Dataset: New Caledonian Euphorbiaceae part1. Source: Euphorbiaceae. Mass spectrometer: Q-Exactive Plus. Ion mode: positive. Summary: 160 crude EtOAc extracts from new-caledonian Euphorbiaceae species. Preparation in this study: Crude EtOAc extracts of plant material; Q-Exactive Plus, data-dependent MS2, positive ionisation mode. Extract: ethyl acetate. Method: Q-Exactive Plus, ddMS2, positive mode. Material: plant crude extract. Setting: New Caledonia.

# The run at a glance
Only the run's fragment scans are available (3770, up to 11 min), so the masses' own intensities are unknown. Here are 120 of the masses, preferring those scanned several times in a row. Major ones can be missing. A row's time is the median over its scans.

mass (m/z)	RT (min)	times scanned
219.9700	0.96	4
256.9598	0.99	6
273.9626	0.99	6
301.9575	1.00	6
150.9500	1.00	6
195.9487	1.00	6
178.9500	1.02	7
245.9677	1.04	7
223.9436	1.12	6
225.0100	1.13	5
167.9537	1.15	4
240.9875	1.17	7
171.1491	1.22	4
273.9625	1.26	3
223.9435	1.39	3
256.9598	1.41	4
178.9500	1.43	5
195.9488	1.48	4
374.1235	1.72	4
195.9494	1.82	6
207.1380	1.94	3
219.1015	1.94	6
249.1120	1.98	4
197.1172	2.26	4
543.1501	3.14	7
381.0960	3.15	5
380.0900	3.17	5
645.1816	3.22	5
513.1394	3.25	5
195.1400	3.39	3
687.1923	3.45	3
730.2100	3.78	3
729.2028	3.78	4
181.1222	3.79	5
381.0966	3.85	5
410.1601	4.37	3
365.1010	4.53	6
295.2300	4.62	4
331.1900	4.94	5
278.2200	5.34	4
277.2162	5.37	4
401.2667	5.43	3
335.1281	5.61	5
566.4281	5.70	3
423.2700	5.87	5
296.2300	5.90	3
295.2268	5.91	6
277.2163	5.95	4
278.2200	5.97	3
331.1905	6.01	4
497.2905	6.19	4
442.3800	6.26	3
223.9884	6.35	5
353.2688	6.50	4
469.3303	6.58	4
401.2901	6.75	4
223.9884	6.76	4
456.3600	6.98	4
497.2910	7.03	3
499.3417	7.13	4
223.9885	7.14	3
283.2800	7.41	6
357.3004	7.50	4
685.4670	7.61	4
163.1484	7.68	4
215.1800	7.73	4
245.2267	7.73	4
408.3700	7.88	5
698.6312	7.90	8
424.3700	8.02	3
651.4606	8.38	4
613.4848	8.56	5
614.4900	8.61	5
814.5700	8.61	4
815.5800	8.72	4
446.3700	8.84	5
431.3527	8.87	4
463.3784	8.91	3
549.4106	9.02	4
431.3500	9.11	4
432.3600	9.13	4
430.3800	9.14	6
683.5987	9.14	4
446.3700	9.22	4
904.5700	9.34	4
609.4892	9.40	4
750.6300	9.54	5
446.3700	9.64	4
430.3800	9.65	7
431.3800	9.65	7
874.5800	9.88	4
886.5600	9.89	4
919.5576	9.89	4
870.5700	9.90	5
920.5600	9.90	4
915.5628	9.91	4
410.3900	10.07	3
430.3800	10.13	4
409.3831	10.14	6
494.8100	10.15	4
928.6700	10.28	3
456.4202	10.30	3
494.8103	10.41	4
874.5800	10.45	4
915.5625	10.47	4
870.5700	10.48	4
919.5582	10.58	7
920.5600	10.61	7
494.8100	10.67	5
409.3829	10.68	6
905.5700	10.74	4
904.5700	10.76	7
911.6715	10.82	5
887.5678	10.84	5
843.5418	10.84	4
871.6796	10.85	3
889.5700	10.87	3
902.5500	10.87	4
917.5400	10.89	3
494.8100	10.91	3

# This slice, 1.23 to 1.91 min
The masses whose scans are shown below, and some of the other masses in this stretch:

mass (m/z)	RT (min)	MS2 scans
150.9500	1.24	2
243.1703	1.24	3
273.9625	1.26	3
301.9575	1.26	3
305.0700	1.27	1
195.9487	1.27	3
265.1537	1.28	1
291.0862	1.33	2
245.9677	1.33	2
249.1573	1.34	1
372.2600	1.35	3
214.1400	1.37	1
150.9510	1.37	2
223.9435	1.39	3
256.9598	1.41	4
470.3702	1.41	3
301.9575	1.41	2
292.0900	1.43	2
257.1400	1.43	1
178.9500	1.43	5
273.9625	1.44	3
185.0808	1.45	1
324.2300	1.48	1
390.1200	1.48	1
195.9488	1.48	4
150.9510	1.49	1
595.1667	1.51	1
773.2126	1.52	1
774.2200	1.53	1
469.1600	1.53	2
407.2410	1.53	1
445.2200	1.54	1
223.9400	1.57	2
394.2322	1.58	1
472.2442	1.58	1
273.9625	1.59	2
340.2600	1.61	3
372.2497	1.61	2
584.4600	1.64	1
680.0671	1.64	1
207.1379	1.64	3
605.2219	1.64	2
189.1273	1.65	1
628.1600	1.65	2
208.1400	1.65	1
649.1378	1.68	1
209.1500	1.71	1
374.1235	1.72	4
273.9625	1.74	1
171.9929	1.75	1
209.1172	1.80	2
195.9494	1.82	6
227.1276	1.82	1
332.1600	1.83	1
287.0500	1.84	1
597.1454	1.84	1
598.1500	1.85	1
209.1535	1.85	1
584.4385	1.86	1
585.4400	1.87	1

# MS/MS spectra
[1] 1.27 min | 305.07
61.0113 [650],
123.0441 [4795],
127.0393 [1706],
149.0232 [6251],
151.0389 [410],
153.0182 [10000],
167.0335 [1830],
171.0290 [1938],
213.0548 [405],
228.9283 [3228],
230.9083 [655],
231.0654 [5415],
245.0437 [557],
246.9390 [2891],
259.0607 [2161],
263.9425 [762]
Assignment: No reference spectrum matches. Formula: undetermined. Low-mass fragments fit 171.0290 C7H7O5+, 127.0393 C6H7O3+, 123.0441 C7H7O2+.

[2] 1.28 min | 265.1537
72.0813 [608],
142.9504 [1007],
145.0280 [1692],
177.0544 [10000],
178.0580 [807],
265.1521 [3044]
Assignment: [M+H]+ of Feruloylputrescine (C14H20N2O3); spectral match. COc1cc(C=CC(=O)NCCCCN)ccc1O.
Annotated peaks:
- 72.0813 C4H10N+
- 145.0280 C9H5O2+
- 177.0544 C10H9O3+ feruloyl acylium
- 265.1521 precursor

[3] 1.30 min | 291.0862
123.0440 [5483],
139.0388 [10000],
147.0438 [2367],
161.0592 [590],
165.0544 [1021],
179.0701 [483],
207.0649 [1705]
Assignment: [M+H]+ of epicatechin (C15H14O6); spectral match. Oc1cc(O)c2c(c1)OC(c1ccc(O)c(O)c1)C(O)C2 The isomer 3`,4,4`,5,7-Pentahydroxyflavan (Oc1cc(O)c2c(c1)OC(c1ccc(O)c(O)c1)CC2O) fits about as well.
Annotated peaks:
- 123.0440 C7H7O2+
- 139.0388 C7H7O3+
- 147.0438 C9H7O2+
- 161.0592 C10H9O2+
- 165.0544 C9H9O3+
- 179.0701 C10H11O3+
- 207.0649 C11H11O4+ (C4H4O2 lost)

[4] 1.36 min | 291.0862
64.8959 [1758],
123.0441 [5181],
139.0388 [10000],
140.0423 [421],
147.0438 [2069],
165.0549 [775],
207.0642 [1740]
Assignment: epicatechin, C15H14O6, [M+H]+, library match (level 2). SMILES Oc1cc(O)c2c(c1)OC(c1ccc(O)c(O)c1)C(O)C2 The isomer 3`,4,4`,5,7-Pentahydroxyflavan (Oc1cc(O)c2c(c1)OC(c1ccc(O)c(O)c1)CC2O) fits about as well.
Annotated peaks:
- 123.0441 C7H7O2+
- 139.0388 C7H7O3+
- 147.0438 C9H7O2+
- 165.0549 C9H9O3+

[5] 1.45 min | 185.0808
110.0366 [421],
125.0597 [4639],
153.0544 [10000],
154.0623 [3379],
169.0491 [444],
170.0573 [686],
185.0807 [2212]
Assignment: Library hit: 3,4,5-Trimethoxyphenol; C9H12O4; [M+H]+; COc1cc(O)cc(OC)c1OC.
Annotated peaks:
- 125.0597 C7H9O2+ (C2H4O2 lost)
- 153.0544 C8H9O3+ (CH4O lost)
- 154.0623 C8H10O3+•
- 185.0807 precursor

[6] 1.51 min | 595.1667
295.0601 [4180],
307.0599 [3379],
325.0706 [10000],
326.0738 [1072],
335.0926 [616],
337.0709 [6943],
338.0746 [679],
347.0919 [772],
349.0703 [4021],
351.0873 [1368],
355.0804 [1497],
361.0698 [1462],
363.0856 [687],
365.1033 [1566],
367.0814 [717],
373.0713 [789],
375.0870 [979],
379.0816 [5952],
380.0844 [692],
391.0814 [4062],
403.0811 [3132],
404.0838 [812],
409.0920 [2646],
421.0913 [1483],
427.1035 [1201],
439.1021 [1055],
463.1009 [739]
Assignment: Vicenin 2, C27H30O15, [M+H]+, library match (level 2). SMILES O=c1cc(-c2ccc(O)cc2)oc2c(C3OC(CO)C(O)C(O)C3O)c(O)c(C3OC(CO)C(O)C(O)C3O)c(O)c12 Isomers are not excluded.
Annotated peaks:
- 295.0601 C17H11O5+
- 307.0599 C18H11O5+
- 325.0706 C18H13O6+
- 335.0926 C20H15O5+
- 337.0709 C19H13O6+
- 351.0873 C20H15O6+
- 355.0804 C19H15O7+
- 365.1033 C21H17O6+
- 367.0814 C20H15O7+
- 427.1035 C22H19O9+

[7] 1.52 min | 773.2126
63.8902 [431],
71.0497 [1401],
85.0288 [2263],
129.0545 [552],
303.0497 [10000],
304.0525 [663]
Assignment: C33H40O21, [M+H]+: CC1OC(Oc2c(-c3ccc(O)c(O)c3)oc3cc(OC4OC(CO)C(O)C(O)C4O)cc(O)c3c2=O)C(O)C(O)C1OC1OC(CO)C(O)C(O)C1O or an isomer (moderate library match).
Annotated peaks:
- 71.0497 C4H7O+
- 85.0288 C4H5O2+
- 129.0545 C6H9O3+
- 303.0497 C15H11O7+

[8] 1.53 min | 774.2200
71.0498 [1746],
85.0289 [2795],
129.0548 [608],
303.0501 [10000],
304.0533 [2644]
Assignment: [M+H]+ of C33H40O21; a weak lead is Quercetin 3-galactoside-7-neohesperidoside, CC1OC(OC2C(Oc3cc(O)c4c(=O)c(OC5OC(CO)C(O)C(O)C5O)c(-c5ccc(O)c(O)c5)oc4c3)OC(CO)C(O)C2O)C(O)C(O)C1O or something close to it. The selected precursor is its M+1 isotope peak.

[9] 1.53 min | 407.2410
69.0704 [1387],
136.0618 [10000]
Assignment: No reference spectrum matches. Formula: undetermined. Low-mass fragments fit 136.0618 C5H6N5+, 69.0704 C5H9+. Possible markers: 136.0618 (protonated adenine).

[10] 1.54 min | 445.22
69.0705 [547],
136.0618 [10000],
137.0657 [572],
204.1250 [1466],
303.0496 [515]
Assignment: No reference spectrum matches. Formula: undetermined. Low-mass fragments fit 136.0618 C5H6N5+, 69.0705 C5H9+. Possible markers: 136.0618 (protonated adenine).

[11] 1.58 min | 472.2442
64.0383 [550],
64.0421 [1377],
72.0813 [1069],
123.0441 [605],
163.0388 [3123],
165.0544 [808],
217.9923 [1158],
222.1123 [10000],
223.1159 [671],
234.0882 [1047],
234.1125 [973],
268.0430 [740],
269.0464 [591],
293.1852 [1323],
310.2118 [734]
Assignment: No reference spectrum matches. Formula: undetermined. Low-mass fragments fit 123.0441 C7H7O2+, 72.0813 C4H10N+.

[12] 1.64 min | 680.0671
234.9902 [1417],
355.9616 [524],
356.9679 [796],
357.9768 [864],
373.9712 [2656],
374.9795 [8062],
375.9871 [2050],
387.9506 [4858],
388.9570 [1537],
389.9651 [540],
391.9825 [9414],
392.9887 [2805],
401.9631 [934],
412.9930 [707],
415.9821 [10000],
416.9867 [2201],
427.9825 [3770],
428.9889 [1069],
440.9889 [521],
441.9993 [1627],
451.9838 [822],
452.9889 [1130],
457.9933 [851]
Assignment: Likely inorganic or metal-containing ion.

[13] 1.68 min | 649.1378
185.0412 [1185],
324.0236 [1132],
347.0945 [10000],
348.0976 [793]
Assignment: C27H30O17, [M+Na]+, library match (level 2). SMILES O=c1c(OC2OC(CO)C(OC3OC(CO)C(O)C(O)C3O)C(O)C2O)c(-c2ccc(O)c(O)c2)oc2cc(O)cc(O)c12 No standard was run, so an isomer is possible. (Phenylpropanoids and polyketides > Flavonoids).
Annotated peaks:
- 324.0236 C15H9NaO7+•
- 347.0945 C12H20NaO10+

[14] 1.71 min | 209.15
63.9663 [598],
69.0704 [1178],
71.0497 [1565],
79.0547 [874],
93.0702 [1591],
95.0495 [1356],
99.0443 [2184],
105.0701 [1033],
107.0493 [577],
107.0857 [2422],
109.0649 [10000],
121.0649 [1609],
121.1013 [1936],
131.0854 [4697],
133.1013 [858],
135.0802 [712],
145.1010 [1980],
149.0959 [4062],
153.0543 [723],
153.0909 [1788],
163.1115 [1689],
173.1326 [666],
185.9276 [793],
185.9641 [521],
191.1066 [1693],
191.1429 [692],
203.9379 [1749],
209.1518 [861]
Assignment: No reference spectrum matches. Formula: undetermined. Low-mass fragments fit 71.0497 C4H7O+, 69.0704 C5H9+.

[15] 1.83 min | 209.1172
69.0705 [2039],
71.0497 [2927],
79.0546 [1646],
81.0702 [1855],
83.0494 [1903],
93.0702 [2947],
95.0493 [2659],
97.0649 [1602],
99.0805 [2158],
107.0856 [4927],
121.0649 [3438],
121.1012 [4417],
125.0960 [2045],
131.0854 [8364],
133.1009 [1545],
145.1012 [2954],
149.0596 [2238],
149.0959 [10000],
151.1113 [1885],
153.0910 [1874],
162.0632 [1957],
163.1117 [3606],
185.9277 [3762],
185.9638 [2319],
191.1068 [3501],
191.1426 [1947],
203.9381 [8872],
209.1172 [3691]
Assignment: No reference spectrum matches. Formula: undetermined. Low-mass fragments fit 163.1117 C11H15O+, 149.0959 C10H13O+, 145.1012 C11H13+, 131.0854 C10H11+, 125.0960 C8H13O+, 121.0649 C8H9O+, 107.0856 C8H11+, 99.0805 C6H11O+, 97.0649 C6H9O+, 95.0493 C6H7O+, 93.0702 C7H9+, 83.0494 C5H7O+, 81.0702 C6H9+, 79.0546 C6H7+, 71.0497 C4H7O+, 69.0705 C5H9+.

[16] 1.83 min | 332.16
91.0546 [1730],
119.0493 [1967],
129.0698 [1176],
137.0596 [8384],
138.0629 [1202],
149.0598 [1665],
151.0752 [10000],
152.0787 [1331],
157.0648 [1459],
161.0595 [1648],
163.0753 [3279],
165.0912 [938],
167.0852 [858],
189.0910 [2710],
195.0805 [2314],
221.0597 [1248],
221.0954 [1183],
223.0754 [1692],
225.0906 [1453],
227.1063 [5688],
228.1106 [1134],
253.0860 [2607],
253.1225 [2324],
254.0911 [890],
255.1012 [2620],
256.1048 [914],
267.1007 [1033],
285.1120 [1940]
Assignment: Likely calcium adduct ion: CaC11H29N2O5Na+.

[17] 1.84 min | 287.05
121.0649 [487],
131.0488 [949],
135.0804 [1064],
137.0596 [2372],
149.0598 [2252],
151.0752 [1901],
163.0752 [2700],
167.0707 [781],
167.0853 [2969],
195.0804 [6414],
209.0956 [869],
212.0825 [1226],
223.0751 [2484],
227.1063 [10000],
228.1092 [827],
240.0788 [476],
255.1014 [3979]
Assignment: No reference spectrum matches. Formula: undetermined.

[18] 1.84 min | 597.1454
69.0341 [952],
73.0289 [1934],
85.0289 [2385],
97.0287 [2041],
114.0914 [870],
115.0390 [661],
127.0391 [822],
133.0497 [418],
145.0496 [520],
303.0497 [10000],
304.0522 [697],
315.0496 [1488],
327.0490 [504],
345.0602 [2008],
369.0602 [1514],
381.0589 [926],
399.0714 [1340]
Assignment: C26H28O16, [M+H]+: Quercetin-3-O-vicianoside or an isomer (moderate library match). O=c1c(OC2OC(COC3OCC(O)C(O)C3O)C(O)C(O)C2O)c(-c2ccc(O)c(O)c2)oc2cc(O)cc(O)c12. Belongs to Phenylpropanoids and polyketides / Flavonoids.
Annotated peaks:
- 69.0341 C4H5O+
- 73.0289 C3H5O2+
- 85.0289 C4H5O2+
- 97.0287 C5H5O2+
- 115.0390 C5H7O3+
- 127.0391 C6H7O3+
- 145.0496 C6H9O4+
- 303.0497 C15H11O7+

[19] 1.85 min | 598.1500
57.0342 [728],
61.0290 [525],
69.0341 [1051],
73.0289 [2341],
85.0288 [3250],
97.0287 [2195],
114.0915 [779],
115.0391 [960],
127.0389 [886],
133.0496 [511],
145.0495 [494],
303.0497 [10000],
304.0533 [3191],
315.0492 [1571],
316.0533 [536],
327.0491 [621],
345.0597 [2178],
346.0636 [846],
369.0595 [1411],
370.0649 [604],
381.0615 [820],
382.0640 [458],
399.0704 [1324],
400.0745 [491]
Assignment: Best ion formula, uncertain: C26H29O16+. The selected precursor is its M+1 isotope peak.

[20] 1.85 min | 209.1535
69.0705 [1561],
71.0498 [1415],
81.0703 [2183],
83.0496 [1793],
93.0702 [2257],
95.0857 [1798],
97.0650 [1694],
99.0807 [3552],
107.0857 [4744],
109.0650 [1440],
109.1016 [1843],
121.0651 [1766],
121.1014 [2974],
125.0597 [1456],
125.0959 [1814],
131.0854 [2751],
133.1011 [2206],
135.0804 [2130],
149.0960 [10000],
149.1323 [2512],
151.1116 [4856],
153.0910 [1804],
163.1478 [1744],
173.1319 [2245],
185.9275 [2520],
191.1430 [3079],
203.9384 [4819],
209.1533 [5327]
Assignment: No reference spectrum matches. Formula: undetermined. Low-mass fragments fit 163.1478 C12H19+, 151.1116 C10H15O+, 149.1323 C11H17+, 149.0960 C10H13O+, 135.0804 C9H11O+, 125.0959 C8H13O+, 125.0597 C7H9O2+, 121.0651 C8H9O+, 109.1016 C8H13+, 109.0650 C7H9O+, 107.0857 C8H11+, 99.0807 C6H11O+, 97.0650 C6H9O+, 95.0857 C7H11+, 93.0702 C7H9+, 83.0496 C5H7O+, 81.0703 C6H9+, 71.0498 C4H7O+, 69.0705 C5H9+.

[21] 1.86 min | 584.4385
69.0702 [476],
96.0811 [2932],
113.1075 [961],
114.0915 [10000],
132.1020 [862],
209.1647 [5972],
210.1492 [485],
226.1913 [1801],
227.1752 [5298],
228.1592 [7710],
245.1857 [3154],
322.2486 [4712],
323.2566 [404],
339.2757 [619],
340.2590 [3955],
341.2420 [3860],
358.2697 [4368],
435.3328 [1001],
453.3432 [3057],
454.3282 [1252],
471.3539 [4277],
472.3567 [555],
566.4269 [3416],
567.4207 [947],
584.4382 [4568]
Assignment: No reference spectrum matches. Formula: undetermined. Low-mass fragments fit 132.1020 C6H14NO2+, 114.0915 C6H12NO+, 113.1075 C6H13N2+, 96.0811 C6H10N+.

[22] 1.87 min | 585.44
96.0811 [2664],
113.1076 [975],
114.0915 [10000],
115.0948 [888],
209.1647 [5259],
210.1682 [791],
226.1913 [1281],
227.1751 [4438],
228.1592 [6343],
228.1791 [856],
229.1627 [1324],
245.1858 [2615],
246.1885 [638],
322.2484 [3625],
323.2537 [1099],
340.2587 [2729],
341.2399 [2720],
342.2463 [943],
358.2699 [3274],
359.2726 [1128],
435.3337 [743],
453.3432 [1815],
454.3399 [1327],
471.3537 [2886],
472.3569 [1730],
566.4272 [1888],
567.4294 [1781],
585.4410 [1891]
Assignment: [M+H]+ of C30H57N5O6; best candidate, uncertain: NCCCCCC(=O)NCCCCCC(=O)NCCCCCC(=O)NCCCCCC(=O)NCCCCCC(=O)O. The selected precursor is its M+1 isotope peak.

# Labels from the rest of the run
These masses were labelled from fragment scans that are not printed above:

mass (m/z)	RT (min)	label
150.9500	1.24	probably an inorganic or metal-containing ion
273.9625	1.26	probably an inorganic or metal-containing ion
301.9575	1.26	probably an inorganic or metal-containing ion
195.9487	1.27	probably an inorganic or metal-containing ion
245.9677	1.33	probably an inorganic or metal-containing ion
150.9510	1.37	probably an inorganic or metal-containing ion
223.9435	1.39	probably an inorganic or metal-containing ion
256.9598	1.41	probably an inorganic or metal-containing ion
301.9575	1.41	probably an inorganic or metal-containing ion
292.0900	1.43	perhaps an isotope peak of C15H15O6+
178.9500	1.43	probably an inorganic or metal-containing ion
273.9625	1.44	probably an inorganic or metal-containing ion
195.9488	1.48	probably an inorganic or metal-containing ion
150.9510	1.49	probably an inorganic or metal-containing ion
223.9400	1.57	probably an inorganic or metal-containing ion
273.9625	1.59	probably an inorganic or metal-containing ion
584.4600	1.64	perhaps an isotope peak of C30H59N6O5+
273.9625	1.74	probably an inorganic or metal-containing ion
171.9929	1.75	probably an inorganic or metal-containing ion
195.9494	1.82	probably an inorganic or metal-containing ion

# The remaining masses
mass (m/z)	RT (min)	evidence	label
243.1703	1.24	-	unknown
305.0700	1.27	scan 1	unknown
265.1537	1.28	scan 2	putatively Feruloylputrescine, C14H20N2O3 [M+H]+
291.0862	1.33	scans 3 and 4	putatively epicatechin or an isomer, C15H14O6 [M+H]+
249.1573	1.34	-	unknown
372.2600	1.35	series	likely a PEG-type polymer or detergent, one of a series 44.026 Da apart in neutral mass
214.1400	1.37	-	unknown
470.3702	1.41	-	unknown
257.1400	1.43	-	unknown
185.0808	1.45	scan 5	putatively 3,4,5-Trimethoxyphenol, C9H12O4 [M+H]+
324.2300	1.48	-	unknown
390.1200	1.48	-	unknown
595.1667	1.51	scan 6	putatively Vicenin 2, C27H30O15 [M+H]+
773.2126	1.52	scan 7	tentatively CC1OC(Oc2c(-c3ccc(O)c(O)c3)oc3cc(OC4OC(CO)C(O)C(O)C4O)cc(O)c3c2=O)C(O)C(O)C1OC1OC(CO)C(O)C(O)C1O or an isomer, C33H40O21 [M+H]+
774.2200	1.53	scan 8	perhaps an isotope peak of C33H41O21+
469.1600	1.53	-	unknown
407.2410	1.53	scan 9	unknown
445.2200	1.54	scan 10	unknown
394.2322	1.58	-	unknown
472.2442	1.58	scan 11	unknown
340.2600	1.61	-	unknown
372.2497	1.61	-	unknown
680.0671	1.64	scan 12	probably an inorganic or metal-containing ion
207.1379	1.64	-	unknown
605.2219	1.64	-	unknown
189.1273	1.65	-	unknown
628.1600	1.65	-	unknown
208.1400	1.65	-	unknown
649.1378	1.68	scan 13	putatively O=c1c(OC2OC(CO)C(OC3OC(CO)C(O)C(O)C3O)C(O)C2O)c(-c2ccc(O)c(O)c2)oc2cc(O)cc(O)c12 or an isomer, C27H30O17 [M+Na]+
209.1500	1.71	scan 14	unknown
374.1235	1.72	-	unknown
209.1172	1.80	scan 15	unknown
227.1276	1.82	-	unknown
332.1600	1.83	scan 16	probably a calcium adduct ion
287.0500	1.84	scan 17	unknown
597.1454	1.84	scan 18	tentatively Quercetin-3-O-vicianoside or an isomer, C26H28O16 [M+H]+
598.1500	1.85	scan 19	perhaps an isotope peak of C26H29O16+
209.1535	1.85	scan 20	unknown
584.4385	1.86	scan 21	unknown
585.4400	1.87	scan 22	perhaps an isotope peak of C30H58N5O6+